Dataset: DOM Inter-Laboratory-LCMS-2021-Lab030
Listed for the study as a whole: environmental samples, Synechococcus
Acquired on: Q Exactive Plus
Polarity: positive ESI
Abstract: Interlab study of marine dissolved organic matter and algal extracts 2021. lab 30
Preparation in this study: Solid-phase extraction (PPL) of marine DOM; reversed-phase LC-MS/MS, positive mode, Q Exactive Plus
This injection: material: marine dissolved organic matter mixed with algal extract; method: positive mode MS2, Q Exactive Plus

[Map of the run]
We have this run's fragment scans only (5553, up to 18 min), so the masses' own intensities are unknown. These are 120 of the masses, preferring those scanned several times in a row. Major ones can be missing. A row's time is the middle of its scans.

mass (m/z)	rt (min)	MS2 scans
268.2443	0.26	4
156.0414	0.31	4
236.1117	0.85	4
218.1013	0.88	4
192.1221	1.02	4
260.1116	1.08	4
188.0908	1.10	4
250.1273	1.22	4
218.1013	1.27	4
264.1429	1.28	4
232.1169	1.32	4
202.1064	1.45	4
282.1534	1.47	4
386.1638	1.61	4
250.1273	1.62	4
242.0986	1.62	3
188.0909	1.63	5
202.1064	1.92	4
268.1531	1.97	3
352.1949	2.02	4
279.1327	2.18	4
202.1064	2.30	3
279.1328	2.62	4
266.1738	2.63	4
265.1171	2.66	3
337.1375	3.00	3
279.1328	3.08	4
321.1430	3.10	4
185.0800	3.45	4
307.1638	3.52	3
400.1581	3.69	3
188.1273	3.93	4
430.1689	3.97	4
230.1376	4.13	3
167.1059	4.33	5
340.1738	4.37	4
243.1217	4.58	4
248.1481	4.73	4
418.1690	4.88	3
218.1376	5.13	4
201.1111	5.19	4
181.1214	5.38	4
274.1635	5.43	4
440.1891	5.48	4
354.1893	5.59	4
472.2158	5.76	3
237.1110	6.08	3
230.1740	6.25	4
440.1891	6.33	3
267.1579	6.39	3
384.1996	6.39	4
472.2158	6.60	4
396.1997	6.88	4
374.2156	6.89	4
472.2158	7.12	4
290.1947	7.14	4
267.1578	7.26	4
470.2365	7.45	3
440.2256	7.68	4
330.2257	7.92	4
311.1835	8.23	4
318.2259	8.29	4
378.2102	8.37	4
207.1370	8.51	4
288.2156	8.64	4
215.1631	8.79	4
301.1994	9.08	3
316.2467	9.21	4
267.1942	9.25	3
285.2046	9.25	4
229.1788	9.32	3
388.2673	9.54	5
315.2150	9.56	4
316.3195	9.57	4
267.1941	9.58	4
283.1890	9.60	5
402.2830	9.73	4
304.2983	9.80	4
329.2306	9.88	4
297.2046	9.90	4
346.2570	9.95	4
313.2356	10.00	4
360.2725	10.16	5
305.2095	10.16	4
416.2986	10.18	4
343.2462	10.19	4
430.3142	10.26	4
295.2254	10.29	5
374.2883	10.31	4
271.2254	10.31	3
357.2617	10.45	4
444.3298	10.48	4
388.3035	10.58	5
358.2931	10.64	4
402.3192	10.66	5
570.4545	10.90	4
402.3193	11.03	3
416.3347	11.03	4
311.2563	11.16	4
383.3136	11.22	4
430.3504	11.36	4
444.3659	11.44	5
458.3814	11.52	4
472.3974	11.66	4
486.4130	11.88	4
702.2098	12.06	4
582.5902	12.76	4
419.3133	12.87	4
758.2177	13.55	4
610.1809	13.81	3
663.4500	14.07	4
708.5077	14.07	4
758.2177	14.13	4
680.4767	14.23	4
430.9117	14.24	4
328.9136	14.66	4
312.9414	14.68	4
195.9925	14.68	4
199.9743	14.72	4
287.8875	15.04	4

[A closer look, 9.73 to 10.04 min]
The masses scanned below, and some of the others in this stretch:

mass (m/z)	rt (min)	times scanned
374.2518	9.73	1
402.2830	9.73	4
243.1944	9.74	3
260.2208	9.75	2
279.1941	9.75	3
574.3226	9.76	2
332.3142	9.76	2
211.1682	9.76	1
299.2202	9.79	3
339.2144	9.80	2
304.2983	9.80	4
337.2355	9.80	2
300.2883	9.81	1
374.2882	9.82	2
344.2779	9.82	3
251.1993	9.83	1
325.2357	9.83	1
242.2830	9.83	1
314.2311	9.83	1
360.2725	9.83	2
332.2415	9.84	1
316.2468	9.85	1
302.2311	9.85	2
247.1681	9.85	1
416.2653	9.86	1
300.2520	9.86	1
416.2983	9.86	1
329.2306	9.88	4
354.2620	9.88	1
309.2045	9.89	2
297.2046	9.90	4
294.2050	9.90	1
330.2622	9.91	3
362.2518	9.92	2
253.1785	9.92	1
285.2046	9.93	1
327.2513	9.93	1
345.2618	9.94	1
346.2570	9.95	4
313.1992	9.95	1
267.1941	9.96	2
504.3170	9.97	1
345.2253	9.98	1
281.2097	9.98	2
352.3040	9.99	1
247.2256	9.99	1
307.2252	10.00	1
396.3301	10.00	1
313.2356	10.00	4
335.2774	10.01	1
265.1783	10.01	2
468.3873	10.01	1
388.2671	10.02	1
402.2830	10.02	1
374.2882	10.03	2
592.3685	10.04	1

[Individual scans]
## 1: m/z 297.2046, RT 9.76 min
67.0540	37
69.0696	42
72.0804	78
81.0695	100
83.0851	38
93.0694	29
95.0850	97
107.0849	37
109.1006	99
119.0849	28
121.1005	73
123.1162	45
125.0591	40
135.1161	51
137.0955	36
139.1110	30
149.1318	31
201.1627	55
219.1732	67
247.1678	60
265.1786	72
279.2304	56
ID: The ion is C17H29O4+. Confidence 0.96.
Fragment ions:
- 67.0540 = C5H7+
- 69.0696 = C5H9+
- 81.0695 = C6H9+
- 83.0851 = C6H11+
- 93.0694 = C7H9+
- 95.0850 = C7H11+
- 107.0849 = C8H11+ loss of C9H18O4
- 109.1006 = C8H13+ loss of C9H16O4
- 119.0849 = C9H11+ loss of C8H18O4
- 121.1005 = C9H13+ loss of C8H16O4
- 123.1162 = C9H15+ loss of C8H14O4
- 125.0591 = C7H9O2+ loss of C10H20O2
- 135.1161 = C10H15+ loss of C7H14O4
- 137.0955 = C9H13O+ loss of C8H16O3
- 139.1110 = C9H15O+ loss of C8H14O3
- 149.1318 = C11H17+ loss of C6H12O4
- 201.1627 = C15H21+
- 219.1732 = C15H23O+ loss of C2H6O3
- 247.1678 = C16H23O2+
- 265.1786 = C16H25O3+ loss of CH4O

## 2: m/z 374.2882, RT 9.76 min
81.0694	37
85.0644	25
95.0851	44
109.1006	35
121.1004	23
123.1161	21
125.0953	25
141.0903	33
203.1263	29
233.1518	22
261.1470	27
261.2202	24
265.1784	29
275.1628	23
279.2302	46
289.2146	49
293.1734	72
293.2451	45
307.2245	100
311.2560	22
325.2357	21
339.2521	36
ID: C20H40NO5+; most likely C20H36O5 as [M+NH4]+. No structure assigned. Confidence 0.96.
Fragment ions:
- 81.0694 = C6H9+
- 85.0644 = C5H9O+
- 95.0851 = C7H11+
- 109.1006 = C8H13+
- 121.1004 = C9H13+
- 123.1161 = C9H15+
- 125.0953 = C8H13O+
- 141.0903 = C8H13O2+
- 203.1263 = C10H19O4+ loss of C10H21NO
- 261.2202 = C18H29O+
- 279.2302 = C18H31O2+
- 289.2146 = C19H29O2+
- 293.2451 = C19H33O2+
- 307.2245 = C19H31O3+
- 311.2560 = C19H35O3+ loss of CH5NO2
- 325.2357 = C19H33O4+
- 339.2521 = C20H35O4+ loss of H2O + NH3

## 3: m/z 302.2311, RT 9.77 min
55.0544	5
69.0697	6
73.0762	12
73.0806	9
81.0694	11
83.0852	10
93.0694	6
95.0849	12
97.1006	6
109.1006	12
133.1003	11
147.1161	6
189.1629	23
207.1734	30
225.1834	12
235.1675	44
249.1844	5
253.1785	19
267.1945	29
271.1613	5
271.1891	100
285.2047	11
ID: The ion is C16H32NO4+. Confidence 1.00.
Fragment ions:
- 55.0544 = C4H7+
- 69.0697 = C5H9+
- 81.0694 = C6H9+
- 83.0852 = C6H11+
- 93.0694 = C7H9+
- 95.0849 = C7H11+
- 97.1006 = C7H13+
- 109.1006 = C8H13+ loss of C8H19NO4
- 133.1003 = C10H13+
- 147.1161 = C11H15+
- 189.1629 = C14H21+
- 207.1734 = C14H23O+
- 225.1834 = C14H25O2+ loss of C2H7NO2
- 235.1675 = C15H23O2+
- 249.1844 = C16H25O2+ loss of 2 H2O + NH3
- 253.1785 = C15H25O3+
- 267.1945 = C16H27O3+ loss of H2O + NH3
- 271.1891 = C15H27O4+ loss of CH5N
- 285.2047 = C16H29O4+ loss of NH3

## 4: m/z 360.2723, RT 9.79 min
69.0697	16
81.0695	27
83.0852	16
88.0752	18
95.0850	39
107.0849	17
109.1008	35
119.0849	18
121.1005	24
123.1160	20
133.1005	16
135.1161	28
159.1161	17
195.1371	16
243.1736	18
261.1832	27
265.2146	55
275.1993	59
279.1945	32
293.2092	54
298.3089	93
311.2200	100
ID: C19H38NO5+; most likely C19H34O5 as [M+NH4]+. No structure assigned. Confidence 0.97.
Fragment ions:
- 69.0697 = C5H9+
- 81.0695 = C6H9+
- 83.0852 = C6H11+
- 95.0850 = C7H11+
- 107.0849 = C8H11+
- 109.1008 = C8H13+
- 119.0849 = C9H11+
- 121.1005 = C9H13+
- 123.1160 = C9H15+
- 133.1005 = C10H13+
- 135.1161 = C10H15+
- 159.1161 = C12H15+
- 195.1371 = C12H19O2+
- 243.1736 = C17H23O+
- 261.1832 = C17H25O2+
- 265.2146 = C17H29O2+
- 275.1993 = C18H27O2+
- 279.1945 = C17H27O3+
- 293.2092 = C18H29O3+
- 311.2200 = C18H31O4+

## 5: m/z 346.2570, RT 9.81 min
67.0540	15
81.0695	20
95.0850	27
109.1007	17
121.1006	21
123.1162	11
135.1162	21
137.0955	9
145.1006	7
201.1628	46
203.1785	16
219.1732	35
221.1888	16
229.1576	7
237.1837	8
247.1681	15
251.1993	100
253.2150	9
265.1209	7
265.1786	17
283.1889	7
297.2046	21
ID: The ion is C18H36NO5+. Confidence 1.00.
Fragment ions:
- 67.0540 = C5H7+
- 81.0695 = C6H9+
- 95.0850 = C7H11+
- 109.1007 = C8H13+
- 121.1006 = C9H13+
- 123.1162 = C9H15+
- 135.1162 = C10H15+
- 137.0955 = C9H13O+
- 145.1006 = C11H13+
- 201.1628 = C15H21+
- 203.1785 = C15H23+
- 219.1732 = C15H23O+
- 221.1888 = C15H25O+
- 229.1576 = C16H21O+
- 237.1837 = C15H25O2+
- 247.1681 = C16H23O2+
- 251.1993 = C16H27O2+
- 253.2150 = C16H29O2+ loss of C2H7NO3
- 265.1786 = C16H25O3+
- 283.1889 = C16H27O4+
- 297.2046 = C17H29O4+

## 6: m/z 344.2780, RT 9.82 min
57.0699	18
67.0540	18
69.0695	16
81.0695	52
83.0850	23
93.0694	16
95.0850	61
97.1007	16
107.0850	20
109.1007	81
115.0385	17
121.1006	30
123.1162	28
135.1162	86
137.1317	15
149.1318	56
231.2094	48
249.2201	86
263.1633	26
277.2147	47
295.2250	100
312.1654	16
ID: The ion is C19H38NO4+. Confidence 1.00.
Fragment ions:
- 57.0699 = C4H9+
- 67.0540 = C5H7+
- 69.0695 = C5H9+
- 81.0695 = C6H9+
- 83.0850 = C6H11+
- 93.0694 = C7H9+
- 95.0850 = C7H11+
- 97.1007 = C7H13+
- 107.0850 = C8H11+
- 109.1007 = C8H13+
- 115.0385 = C5H7O3+
- 121.1006 = C9H13+
- 123.1162 = C9H15+
- 135.1162 = C10H15+
- 137.1317 = C10H17+
- 149.1318 = C11H17+
- 231.2094 = C17H27+
- 249.2201 = C17H29O+
- 277.2147 = C18H29O2+
- 295.2250 = C18H31O3+

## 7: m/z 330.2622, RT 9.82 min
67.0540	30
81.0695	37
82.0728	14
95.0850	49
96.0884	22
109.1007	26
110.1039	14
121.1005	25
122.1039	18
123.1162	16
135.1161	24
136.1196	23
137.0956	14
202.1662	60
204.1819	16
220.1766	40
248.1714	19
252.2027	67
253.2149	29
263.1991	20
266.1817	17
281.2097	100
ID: C18H36NO4+; most likely C18H32O4 as [M+NH4]+. No structure assigned. Confidence 0.98.
Fragment ions:
- 67.0540 = C5H7+
- 81.0695 = C6H9+
- 95.0850 = C7H11+
- 109.1007 = C8H13+
- 121.1005 = C9H13+
- 123.1162 = C9H15+
- 135.1161 = C10H15+
- 137.0956 = C9H13O+
- 253.2149 = C16H29O2+ loss of C2H7NO2
- 263.1991 = C17H27O2+
- 281.2097 = C17H29O3+

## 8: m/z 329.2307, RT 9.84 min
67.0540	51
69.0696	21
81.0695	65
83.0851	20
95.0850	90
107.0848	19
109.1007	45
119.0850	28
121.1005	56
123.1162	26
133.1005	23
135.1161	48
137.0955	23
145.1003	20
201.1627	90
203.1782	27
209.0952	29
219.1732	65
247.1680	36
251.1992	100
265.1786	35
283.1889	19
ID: C18H33O5+; most likely C18H32O5 as [M+H]+. No structure assigned. Confidence 0.90.
Fragment ions:
- 67.0540 = C5H7+
- 69.0696 = C5H9+
- 81.0695 = C6H9+
- 83.0851 = C6H11+
- 95.0850 = C7H11+
- 107.0848 = C8H11+
- 109.1007 = C8H13+
- 119.0850 = C9H11+
- 121.1005 = C9H13+
- 123.1162 = C9H15+
- 133.1005 = C10H13+
- 135.1161 = C10H15+ loss of C8H18O5
- 137.0955 = C9H13O+ loss of C9H20O4
- 145.1003 = C11H13+
- 201.1627 = C15H21+
- 203.1782 = C15H23+
- 219.1732 = C15H23O+
- 247.1680 = C16H23O2+
- 251.1992 = C16H27O2+ loss of C2H6O3
- 265.1786 = C16H25O3+
- 283.1889 = C16H27O4+ loss of C2H6O

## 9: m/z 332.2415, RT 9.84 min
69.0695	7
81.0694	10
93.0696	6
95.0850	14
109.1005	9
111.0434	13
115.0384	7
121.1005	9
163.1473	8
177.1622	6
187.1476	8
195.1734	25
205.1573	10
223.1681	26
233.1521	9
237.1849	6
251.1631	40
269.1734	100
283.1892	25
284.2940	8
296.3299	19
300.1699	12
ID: C17H34NO5+; most likely C17H30O5 as [M+NH4]+. No structure assigned. Confidence 0.94.
Fragment ions:
- 69.0695 = C5H9+
- 81.0694 = C6H9+
- 93.0696 = C7H9+
- 95.0850 = C7H11+
- 109.1005 = C8H13+
- 111.0434 = C6H7O2+
- 115.0384 = C5H7O3+
- 121.1005 = C9H13+
- 163.1473 = C12H19+
- 177.1622 = C13H21+
- 187.1476 = C14H19+
- 195.1734 = C13H23O+ loss of C4H11NO4
- 205.1573 = C14H21O+
- 223.1681 = C14H23O2+
- 233.1521 = C15H21O2+
- 251.1631 = C15H23O3+
- 269.1734 = C15H25O4+
- 283.1892 = C16H27O4+

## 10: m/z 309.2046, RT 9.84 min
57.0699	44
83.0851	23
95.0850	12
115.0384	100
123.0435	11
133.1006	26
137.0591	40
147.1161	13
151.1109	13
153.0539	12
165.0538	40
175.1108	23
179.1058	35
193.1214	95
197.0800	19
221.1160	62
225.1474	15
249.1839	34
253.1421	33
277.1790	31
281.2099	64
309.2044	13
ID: The ion is C18H29O4+. Confidence 1.00.
Fragment ions:
- 57.0699 = C4H9+
- 83.0851 = C6H11+
- 95.0850 = C7H11+
- 115.0384 = C5H7O3+ loss of C13H22O
- 123.0435 = C7H7O2+ loss of C11H22O2
- 133.1006 = C10H13+ loss of C8H16O4
- 137.0591 = C8H9O2+ loss of C10H20O2
- 147.1161 = C11H15+ loss of C7H14O4
- 151.1109 = C10H15O+ loss of C8H14O3
- 153.0539 = C8H9O3+ loss of C10H20O
- 165.0538 = C9H9O3+ loss of C9H20O
- 175.1108 = C12H15O+ loss of C6H14O3
- 179.1058 = C11H15O2+ loss of C7H14O2
- 193.1214 = C12H17O2+ loss of C6H12O2
- 197.0800 = C10H13O4+ loss of C8H16
- 221.1160 = C13H17O3+ loss of C5H12O
- 225.1474 = C13H21O3+ loss of C5H8O
- 249.1839 = C16H25O2+ loss of C2H4O2
- 253.1421 = C14H21O4+ loss of C4H8
- 277.1790 = C17H25O3+ loss of CH4O
- 281.2099 = C17H29O3+ loss of CO
- 309.2044 = precursor

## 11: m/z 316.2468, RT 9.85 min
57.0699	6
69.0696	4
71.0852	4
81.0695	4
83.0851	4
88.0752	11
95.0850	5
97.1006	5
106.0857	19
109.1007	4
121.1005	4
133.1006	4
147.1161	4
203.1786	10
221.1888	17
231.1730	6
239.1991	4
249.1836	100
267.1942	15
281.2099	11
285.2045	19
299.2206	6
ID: The ion is C17H34NO4+. Confidence 1.00.
Fragment ions:
- 57.0699 = C4H9+
- 81.0695 = C6H9+
- 83.0851 = C6H11+
- 95.0850 = C7H11+
- 97.1006 = C7H13+
- 121.1005 = C9H13+
- 133.1006 = C10H13+
- 203.1786 = C15H23+
- 221.1888 = C15H25O+
- 231.1730 = C16H23O+
- 239.1991 = C15H27O2+ loss of C2H7NO2
- 249.1836 = C16H25O2+
- 267.1942 = C16H27O3+
- 281.2099 = C17H29O3+ loss of H2O + NH3
- 285.2045 = C16H29O4+ loss of CH5N
- 299.2206 = C17H31O4+ loss of NH3

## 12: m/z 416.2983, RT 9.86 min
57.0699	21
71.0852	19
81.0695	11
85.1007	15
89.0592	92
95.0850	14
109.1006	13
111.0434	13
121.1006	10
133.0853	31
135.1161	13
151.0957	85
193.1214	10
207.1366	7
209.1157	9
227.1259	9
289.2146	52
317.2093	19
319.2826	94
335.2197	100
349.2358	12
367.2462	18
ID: C22H42NO6+; most likely C22H38O6 as [M+NH4]+. No structure assigned. Confidence 0.98.
Fragment ions:
- 57.0699 = C4H9+
- 71.0852 = C5H11+
- 81.0695 = C6H9+
- 85.1007 = C6H13+
- 95.0850 = C7H11+
- 109.1006 = C8H13+
- 111.0434 = C6H7O2+
- 121.1006 = C9H13+
- 135.1161 = C10H15+
- 151.0957 = C6H15O4+
- 193.1214 = C12H17O2+
- 207.1366 = C13H19O2+
- 209.1157 = C12H17O3+
- 227.1259 = C12H19O4+ loss of C10H23NO2
- 289.2146 = C19H29O2+
- 317.2093 = C20H29O3+
- 319.2826 = C18H39O4+ loss of C4H3NO2
- 335.2197 = C20H31O4+
- 349.2358 = C21H33O4+
- 367.2462 = C21H35O5+

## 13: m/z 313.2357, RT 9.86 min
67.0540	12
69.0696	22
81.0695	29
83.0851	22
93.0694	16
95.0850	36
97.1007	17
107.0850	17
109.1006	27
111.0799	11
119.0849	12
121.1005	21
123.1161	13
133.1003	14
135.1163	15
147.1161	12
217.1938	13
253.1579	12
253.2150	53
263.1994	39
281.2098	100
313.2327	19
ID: The ion is C18H33O4+. Confidence 1.00.
Fragment ions:
- 67.0540 = C5H7+
- 69.0696 = C5H9+
- 81.0695 = C6H9+
- 83.0851 = C6H11+
- 93.0694 = C7H9+
- 95.0850 = C7H11+
- 97.1007 = C7H13+
- 107.0850 = C8H11+
- 109.1006 = C8H13+
- 111.0799 = C7H11O+
- 119.0849 = C9H11+
- 121.1005 = C9H13+ loss of C9H20O4
- 123.1161 = C9H15+ loss of C9H18O4
- 133.1003 = C10H13+
- 135.1163 = C10H15+ loss of C8H18O4
- 147.1161 = C11H15+
- 217.1938 = C16H25+
- 253.2150 = C16H29O2+ loss of C2H4O2
- 263.1994 = C17H27O2+
- 281.2098 = C17H29O3+ loss of CH4O
- 313.2327 = precursor

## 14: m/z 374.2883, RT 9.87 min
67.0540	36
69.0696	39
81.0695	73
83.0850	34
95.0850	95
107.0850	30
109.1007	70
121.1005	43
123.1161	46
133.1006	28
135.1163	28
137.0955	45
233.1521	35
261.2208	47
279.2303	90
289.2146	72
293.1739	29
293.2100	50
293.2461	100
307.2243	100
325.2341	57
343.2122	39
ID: C20H40NO5+; most likely C20H36O5 as [M+NH4]+. No structure assigned. Confidence 0.96.
Fragment ions:
- 67.0540 = C5H7+
- 69.0696 = C5H9+
- 81.0695 = C6H9+
- 83.0850 = C6H11+
- 95.0850 = C7H11+
- 107.0850 = C8H11+
- 109.1007 = C8H13+
- 121.1005 = C9H13+
- 123.1161 = C9H15+
- 133.1006 = C10H13+
- 135.1163 = C10H15+
- 137.0955 = C9H13O+
- 261.2208 = C18H29O+
- 279.2303 = C18H31O2+
- 289.2146 = C19H29O2+
- 293.2100 = C18H29O3+
- 293.2461 = C19H33O2+
- 307.2243 = C19H31O3+

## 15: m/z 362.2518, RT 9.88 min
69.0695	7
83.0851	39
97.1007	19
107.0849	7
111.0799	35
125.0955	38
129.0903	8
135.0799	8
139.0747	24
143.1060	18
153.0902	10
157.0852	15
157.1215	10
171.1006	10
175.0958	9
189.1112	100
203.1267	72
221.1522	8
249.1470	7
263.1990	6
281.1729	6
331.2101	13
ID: The ion is C18H36NO6+. Confidence 0.99. Likely class: Fatty Acyls.
Fragment ions:
- 69.0695 = C5H9+
- 83.0851 = C6H11+
- 97.1007 = C7H13+
- 107.0849 = C8H11+
- 111.0799 = C7H11O+
- 125.0955 = C8H13O+
- 129.0903 = C7H13O2+
- 135.0799 = C9H11O+
- 139.0747 = C8H11O2+
- 143.1060 = C8H15O2+
- 153.0902 = C9H13O2+
- 157.0852 = C8H13O3+
- 157.1215 = C9H17O2+
- 171.1006 = C9H15O3+ loss of C9H21NO3
- 175.0958 = C8H15O4+ loss of C10H21NO2
- 189.1112 = C9H17O4+ loss of C9H19NO2
- 203.1267 = C10H19O4+ loss of C8H17NO2
- 249.1470 = C15H21O3+
- 263.1990 = C17H27O2+
- 281.1729 = C16H25O4+
- 331.2101 = C17H31O6+ loss of CH5N

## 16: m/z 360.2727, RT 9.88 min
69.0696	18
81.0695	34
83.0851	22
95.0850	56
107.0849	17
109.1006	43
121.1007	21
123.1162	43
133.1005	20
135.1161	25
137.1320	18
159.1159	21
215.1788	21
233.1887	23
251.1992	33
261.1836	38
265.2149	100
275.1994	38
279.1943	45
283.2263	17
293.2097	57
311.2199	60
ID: The ion is C19H38NO5+. Confidence 1.00.
Fragment ions:
- 69.0696 = C5H9+
- 81.0695 = C6H9+
- 83.0851 = C6H11+
- 95.0850 = C7H11+
- 107.0849 = C8H11+
- 109.1006 = C8H13+
- 121.1007 = C9H13+
- 123.1162 = C9H15+
- 133.1005 = C10H13+
- 135.1161 = C10H15+
- 137.1320 = C10H17+
- 159.1159 = C12H15+
- 215.1788 = C16H23+
- 233.1887 = C16H25O+
- 251.1992 = C16H27O2+
- 261.1836 = C17H25O2+
- 265.2149 = C17H29O2+
- 275.1994 = C18H27O2+
- 279.1943 = C17H27O3+
- 293.2097 = C18H29O3+
- 311.2199 = C18H31O4+

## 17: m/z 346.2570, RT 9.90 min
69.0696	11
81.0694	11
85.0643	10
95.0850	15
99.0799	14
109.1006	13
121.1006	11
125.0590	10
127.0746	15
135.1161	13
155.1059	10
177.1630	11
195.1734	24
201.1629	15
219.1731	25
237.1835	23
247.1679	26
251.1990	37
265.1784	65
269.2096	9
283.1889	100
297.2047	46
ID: The ion is C18H36NO5+. Confidence 1.00.
Fragment ions:
- 69.0696 = C5H9+
- 81.0694 = C6H9+
- 85.0643 = C5H9O+
- 95.0850 = C7H11+
- 99.0799 = C6H11O+
- 109.1006 = C8H13+
- 121.1006 = C9H13+
- 125.0590 = C7H9O2+
- 127.0746 = C7H11O2+
- 135.1161 = C10H15+
- 155.1059 = C9H15O2+ loss of C9H21NO3
- 177.1630 = C13H21+
- 195.1734 = C13H23O+ loss of C5H13NO4
- 201.1629 = C15H21+
- 219.1731 = C15H23O+
- 237.1835 = C15H25O2+
- 247.1679 = C16H23O2+
- 251.1990 = C16H27O2+
- 265.1784 = C16H25O3+
- 269.2096 = C16H29O3+ loss of C2H7NO2
- 283.1889 = C16H27O4+
- 297.2047 = C17H29O4+

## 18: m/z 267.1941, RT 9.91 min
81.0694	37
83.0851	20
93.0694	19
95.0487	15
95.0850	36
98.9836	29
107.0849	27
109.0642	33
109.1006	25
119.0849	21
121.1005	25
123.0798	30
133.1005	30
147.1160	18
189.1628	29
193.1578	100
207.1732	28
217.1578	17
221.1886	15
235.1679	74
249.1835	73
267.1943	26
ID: The ion is C16H27O3+. Possibly formed in the source. Confidence 1.00.
Fragment ions:
- 81.0694 = C6H9+ loss of C10H18O3
- 83.0851 = C6H11+ loss of C10H16O3
- 93.0694 = C7H9+ loss of C9H18O3
- 95.0487 = C6H7O+ loss of C10H20O2
- 95.0850 = C7H11+ loss of C9H16O3
- 107.0849 = C8H11+ loss of C8H16O3
- 109.0642 = C7H9O+ loss of C9H18O2
- 109.1006 = C8H13+ loss of C8H14O3
- 119.0849 = C9H11+ loss of C7H16O3
- 121.1005 = C9H13+ loss of C7H14O3
- 123.0798 = C8H11O+ loss of C8H16O2
- 133.1005 = C10H13+ loss of C6H14O3
- 147.1160 = C11H15+ loss of C5H12O3
- 189.1628 = C14H21+ loss of C2H6O3
- 193.1578 = C13H21O+ loss of C3H6O2
- 207.1732 = C14H23O+ loss of C2H4O2
- 217.1578 = C15H21O+
- 221.1886 = C15H25O+ loss of CH2O2
- 235.1679 = C15H23O2+ loss of CH4O
- 249.1835 = C16H25O2+ loss of H2O
- 267.1943 = precursor

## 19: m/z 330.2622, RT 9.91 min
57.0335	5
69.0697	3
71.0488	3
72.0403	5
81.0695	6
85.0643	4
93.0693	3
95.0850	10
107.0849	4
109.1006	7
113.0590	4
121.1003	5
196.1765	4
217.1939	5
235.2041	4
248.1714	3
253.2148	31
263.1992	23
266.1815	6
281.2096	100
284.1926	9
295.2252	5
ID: C18H36NO4+; most likely C18H32O4 as [M+NH4]+. No structure assigned. Confidence 0.97.
Fragment ions:
- 57.0335 = C3H5O+
- 81.0695 = C6H9+
- 95.0850 = C7H11+
- 109.1006 = C8H13+
- 121.1003 = C9H13+
- 217.1939 = C16H25+
- 235.2041 = C16H27O+
- 253.2148 = C16H29O2+ loss of C2H7NO2
- 263.1992 = C17H27O2+
- 281.2096 = C17H29O3+
- 295.2252 = C18H31O3+ loss of H2O + NH3

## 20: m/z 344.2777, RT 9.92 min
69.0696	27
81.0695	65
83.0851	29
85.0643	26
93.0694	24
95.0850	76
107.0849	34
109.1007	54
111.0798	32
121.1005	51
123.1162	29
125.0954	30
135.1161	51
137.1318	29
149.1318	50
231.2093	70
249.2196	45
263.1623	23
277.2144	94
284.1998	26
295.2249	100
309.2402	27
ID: The ion is C19H38NO4+. Confidence 1.00.
Fragment ions:
- 69.0696 = C5H9+
- 81.0695 = C6H9+
- 83.0851 = C6H11+
- 85.0643 = C5H9O+
- 93.0694 = C7H9+
- 95.0850 = C7H11+
- 107.0849 = C8H11+
- 109.1007 = C8H13+
- 111.0798 = C7H11O+
- 121.1005 = C9H13+
- 123.1162 = C9H15+
- 125.0954 = C8H13O+
- 135.1161 = C10H15+
- 137.1318 = C10H17+
- 149.1318 = C11H17+
- 231.2093 = C17H27+
- 249.2196 = C17H29O+
- 277.2144 = C18H29O2+
- 295.2249 = C18H31O3+
- 309.2402 = C19H33O3+ loss of H2O + NH3

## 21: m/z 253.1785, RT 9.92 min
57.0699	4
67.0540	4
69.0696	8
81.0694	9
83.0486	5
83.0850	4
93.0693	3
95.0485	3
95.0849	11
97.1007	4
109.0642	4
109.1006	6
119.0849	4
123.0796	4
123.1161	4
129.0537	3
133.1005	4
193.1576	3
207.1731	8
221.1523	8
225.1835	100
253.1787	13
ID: The ion is C15H25O3+. Confidence 1.00.
Fragment ions:
- 67.0540 = C5H7+ loss of C10H18O3
- 69.0696 = C5H9+ loss of C10H16O3
- 81.0694 = C6H9+ loss of C9H16O3
- 83.0486 = C5H7O+ loss of C10H18O2
- 83.0850 = C6H11+ loss of C9H14O3
- 95.0849 = C7H11+ loss of C8H14O3
- 97.1007 = C7H13+ loss of C8H12O3
- 109.1006 = C8H13+ loss of C7H12O3
- 119.0849 = C9H11+ loss of C6H14O3
- 123.0796 = C8H11O+ loss of C7H14O2
- 133.1005 = C10H13+ loss of C5H12O3
- 207.1731 = C14H23O+ loss of CH2O2
- 221.1523 = C14H21O2+ loss of CH4O
- 225.1835 = C14H25O2+ loss of CO
- 253.1787 = precursor

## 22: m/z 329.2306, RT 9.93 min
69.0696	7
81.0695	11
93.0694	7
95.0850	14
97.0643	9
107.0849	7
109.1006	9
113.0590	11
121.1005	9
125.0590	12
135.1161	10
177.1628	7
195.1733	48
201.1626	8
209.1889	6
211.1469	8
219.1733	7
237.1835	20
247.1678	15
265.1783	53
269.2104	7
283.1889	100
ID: C18H33O5+; most likely C18H32O5 as [M+H]+. No structure assigned. Confidence 0.84.
Fragment ions:
- 69.0696 = C5H9+
- 81.0695 = C6H9+
- 93.0694 = C7H9+
- 95.0850 = C7H11+
- 97.0643 = C6H9O+
- 107.0849 = C8H11+
- 109.1006 = C8H13+
- 113.0590 = C6H9O2+
- 121.1005 = C9H13+
- 125.0590 = C7H9O2+
- 135.1161 = C10H15+ loss of C8H18O5
- 177.1628 = C13H21+ loss of C5H12O5
- 195.1733 = C13H23O+ loss of C5H10O4
- 201.1626 = C15H21+
- 209.1889 = C14H25O+ loss of C4H8O4
- 211.1469 = C16H19+
- 219.1733 = C15H23O+
- 237.1835 = C15H25O2+ loss of C3H8O3
- 247.1678 = C16H23O2+
- 265.1783 = C16H25O3+
- 269.2104 = C16H29O3+ loss of C2H4O2
- 283.1889 = C16H27O4+ loss of C2H6O

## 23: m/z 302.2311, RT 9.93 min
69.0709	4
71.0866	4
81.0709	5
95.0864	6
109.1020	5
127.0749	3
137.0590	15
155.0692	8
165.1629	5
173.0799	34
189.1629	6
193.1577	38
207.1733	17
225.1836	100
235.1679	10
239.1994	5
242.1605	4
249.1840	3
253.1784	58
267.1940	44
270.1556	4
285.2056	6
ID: C16H32NO4+; most likely C16H28O4 as [M+NH4]+. No structure assigned. Confidence 0.99.
Fragment ions:
- 137.0590 = C8H9O2+
- 155.0692 = C8H11O3+
- 165.1629 = C12H21+ loss of C4H11NO4
- 173.0799 = C8H13O4+ loss of C8H19N
- 189.1629 = C14H21+
- 193.1577 = C13H21O+
- 207.1733 = C14H23O+
- 225.1836 = C14H25O2+ loss of C2H7NO2
- 235.1679 = C15H23O2+
- 239.1994 = C15H27O2+ loss of CH5NO2
- 253.1784 = C15H25O3+
- 267.1940 = C16H27O3+ loss of H2O + NH3

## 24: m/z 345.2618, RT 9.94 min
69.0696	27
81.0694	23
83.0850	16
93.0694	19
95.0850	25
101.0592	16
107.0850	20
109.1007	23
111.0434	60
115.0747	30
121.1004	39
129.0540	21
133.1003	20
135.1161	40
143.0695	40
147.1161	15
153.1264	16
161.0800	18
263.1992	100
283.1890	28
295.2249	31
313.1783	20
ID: Tentative composition C19H37O5+. Confidence 0.70.
Fragment ions:
- 69.0696 = C5H9+
- 81.0694 = C6H9+
- 83.0850 = C6H11+
- 93.0694 = C7H9+
- 95.0850 = C7H11+
- 101.0592 = C5H9O2+
- 107.0850 = C8H11+
- 109.1007 = C8H13+
- 111.0434 = C6H7O2+
- 115.0747 = C6H11O2+
- 121.1004 = C9H13+
- 129.0540 = C6H9O3+
- 133.1003 = C10H13+
- 135.1161 = C10H15+
- 143.0695 = C7H11O3+
- 147.1161 = C11H15+
- 153.1264 = C10H17O+ loss of C9H20O4
- 161.0800 = C7H13O4+ loss of C12H24O
- 263.1992 = C17H27O2+
- 283.1890 = C16H27O4+
- 295.2249 = C18H31O3+

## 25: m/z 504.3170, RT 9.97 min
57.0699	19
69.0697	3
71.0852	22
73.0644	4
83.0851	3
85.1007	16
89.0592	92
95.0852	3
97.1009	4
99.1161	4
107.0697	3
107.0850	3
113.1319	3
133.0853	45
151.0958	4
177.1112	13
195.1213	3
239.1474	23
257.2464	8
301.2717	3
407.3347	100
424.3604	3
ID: [M+NH4]+ of C22H46O9S; probably C12-alkyl-5-ethoxy-sulfate, CCCCCCCCCCCCOCCOCCOCCOCCOCCOS(=O)(=O)O or a near isomer. Confidence 0.73. Likely class: Organic sulfuric acids and derivatives.
Fragment ions:
- 57.0699 = C4H9+
- 71.0852 = C5H11+
- 73.0644 = C4H9O+
- 85.1007 = C6H13+
- 89.0592 = C4H9O2+
- 133.0853 = C6H13O3+
- 177.1112 = C8H17O4+
- 239.1474 = C10H23O6+
- 257.2464 = C16H33O2+
- 407.3347 = C22H47O6+ loss of H3NO3S

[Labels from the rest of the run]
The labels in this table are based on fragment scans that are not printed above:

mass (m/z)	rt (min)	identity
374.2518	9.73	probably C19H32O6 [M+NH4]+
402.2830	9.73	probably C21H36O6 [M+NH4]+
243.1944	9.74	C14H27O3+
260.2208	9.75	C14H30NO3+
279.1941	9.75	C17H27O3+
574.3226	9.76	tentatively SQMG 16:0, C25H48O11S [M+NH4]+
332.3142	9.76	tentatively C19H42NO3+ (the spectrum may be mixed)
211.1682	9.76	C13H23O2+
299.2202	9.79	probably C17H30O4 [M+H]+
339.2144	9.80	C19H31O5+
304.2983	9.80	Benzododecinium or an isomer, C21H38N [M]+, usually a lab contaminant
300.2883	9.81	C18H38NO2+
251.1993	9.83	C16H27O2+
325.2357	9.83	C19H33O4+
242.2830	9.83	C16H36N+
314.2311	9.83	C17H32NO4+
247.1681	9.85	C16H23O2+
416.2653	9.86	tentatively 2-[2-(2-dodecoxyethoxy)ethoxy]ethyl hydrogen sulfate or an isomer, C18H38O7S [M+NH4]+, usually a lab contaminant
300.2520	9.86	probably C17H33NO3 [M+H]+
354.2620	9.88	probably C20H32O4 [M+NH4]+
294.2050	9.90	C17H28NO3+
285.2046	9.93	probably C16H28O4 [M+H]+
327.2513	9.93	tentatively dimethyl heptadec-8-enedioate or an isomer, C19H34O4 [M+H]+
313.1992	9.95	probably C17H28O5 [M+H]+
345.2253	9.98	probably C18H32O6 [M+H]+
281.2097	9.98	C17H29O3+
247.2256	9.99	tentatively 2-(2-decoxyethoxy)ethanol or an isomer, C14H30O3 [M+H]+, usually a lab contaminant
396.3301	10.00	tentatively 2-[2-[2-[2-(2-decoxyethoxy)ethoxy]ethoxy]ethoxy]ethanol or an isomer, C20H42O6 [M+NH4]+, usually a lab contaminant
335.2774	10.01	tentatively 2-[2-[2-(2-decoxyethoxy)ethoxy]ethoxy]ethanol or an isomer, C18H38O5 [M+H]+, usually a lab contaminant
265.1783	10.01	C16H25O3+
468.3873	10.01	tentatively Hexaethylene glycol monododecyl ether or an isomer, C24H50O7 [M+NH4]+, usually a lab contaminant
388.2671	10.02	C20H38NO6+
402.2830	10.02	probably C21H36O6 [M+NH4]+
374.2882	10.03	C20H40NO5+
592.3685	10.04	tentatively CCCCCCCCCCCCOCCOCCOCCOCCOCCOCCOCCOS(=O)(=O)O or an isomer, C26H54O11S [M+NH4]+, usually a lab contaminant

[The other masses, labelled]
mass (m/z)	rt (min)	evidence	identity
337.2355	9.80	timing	probably [M+H]+ of the molecule that gives 354.2620 (C20H32O4)
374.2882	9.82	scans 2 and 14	probably C20H36O5 [M+NH4]+
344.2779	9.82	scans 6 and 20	C19H38NO4+
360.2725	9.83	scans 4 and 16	probably C19H34O5 [M+NH4]+
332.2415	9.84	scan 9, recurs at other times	probably C17H30O5 [M+NH4]+ (perhaps background, or a peak's tail)
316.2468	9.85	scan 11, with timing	probably [M+NH4]+ of the molecule that gives 299.2202 (C17H30O4)
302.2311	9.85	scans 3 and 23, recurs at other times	probably C16H28O4 [M+NH4]+ (perhaps background, or a peak's tail)
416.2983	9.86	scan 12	probably C22H38O6 [M+NH4]+
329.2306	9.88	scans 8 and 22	probably C18H32O5 [M+H]+
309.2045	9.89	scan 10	C18H29O4+
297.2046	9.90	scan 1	C17H29O4+
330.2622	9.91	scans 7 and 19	probably C18H32O4 [M+NH4]+
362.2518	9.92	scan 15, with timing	probably [M+NH4]+ of the molecule that gives 345.2253 (C18H32O6)
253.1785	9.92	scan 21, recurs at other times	C15H25O3+ (perhaps background, or a peak's tail)
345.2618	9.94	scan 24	tentatively C19H37O5+
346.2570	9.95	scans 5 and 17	C18H36NO5+
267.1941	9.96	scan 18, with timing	probably [M+H-H2O]+ of the molecule that gives 285.2046 (C16H28O4)
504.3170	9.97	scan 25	likely C12-alkyl-5-ethoxy-sulfate or an isomer, C22H46O9S [M+NH4]+, usually a lab contaminant
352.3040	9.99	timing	probably [M+NH4]+ of the molecule that gives 335.2774 (C18H38O5), usually a lab contaminant
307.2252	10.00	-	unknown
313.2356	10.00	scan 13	C18H33O4+

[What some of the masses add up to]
- At 9.79 min, 2 masses probably come from one molecule, C17H30O4: 299.2202 [M+H]+ and 316.2468 [M+NH4]+.
- At 9.88 min, 2 masses probably come from one molecule, C20H32O4: 354.2620 [M+NH4]+ and 337.2355 [M+H]+.
- At 9.93 min, 2 masses probably come from one molecule, C16H28O4: 285.2046 [M+H]+ and 267.1941 [M+H-H2O]+.
- At 9.98 min, 2 masses probably come from one molecule, C18H32O6: 345.2253 [M+H]+ and 362.2518 [M+NH4]+.
- At 10.01 min, 2 masses probably come from one molecule, tentatively 2-[2-[2-(2-decoxyethoxy)ethoxy]ethoxy]ethanol or an isomer (C18H38O5), usually a lab contaminant: 335.2774 [M+H]+ and 352.3040 [M+NH4]+.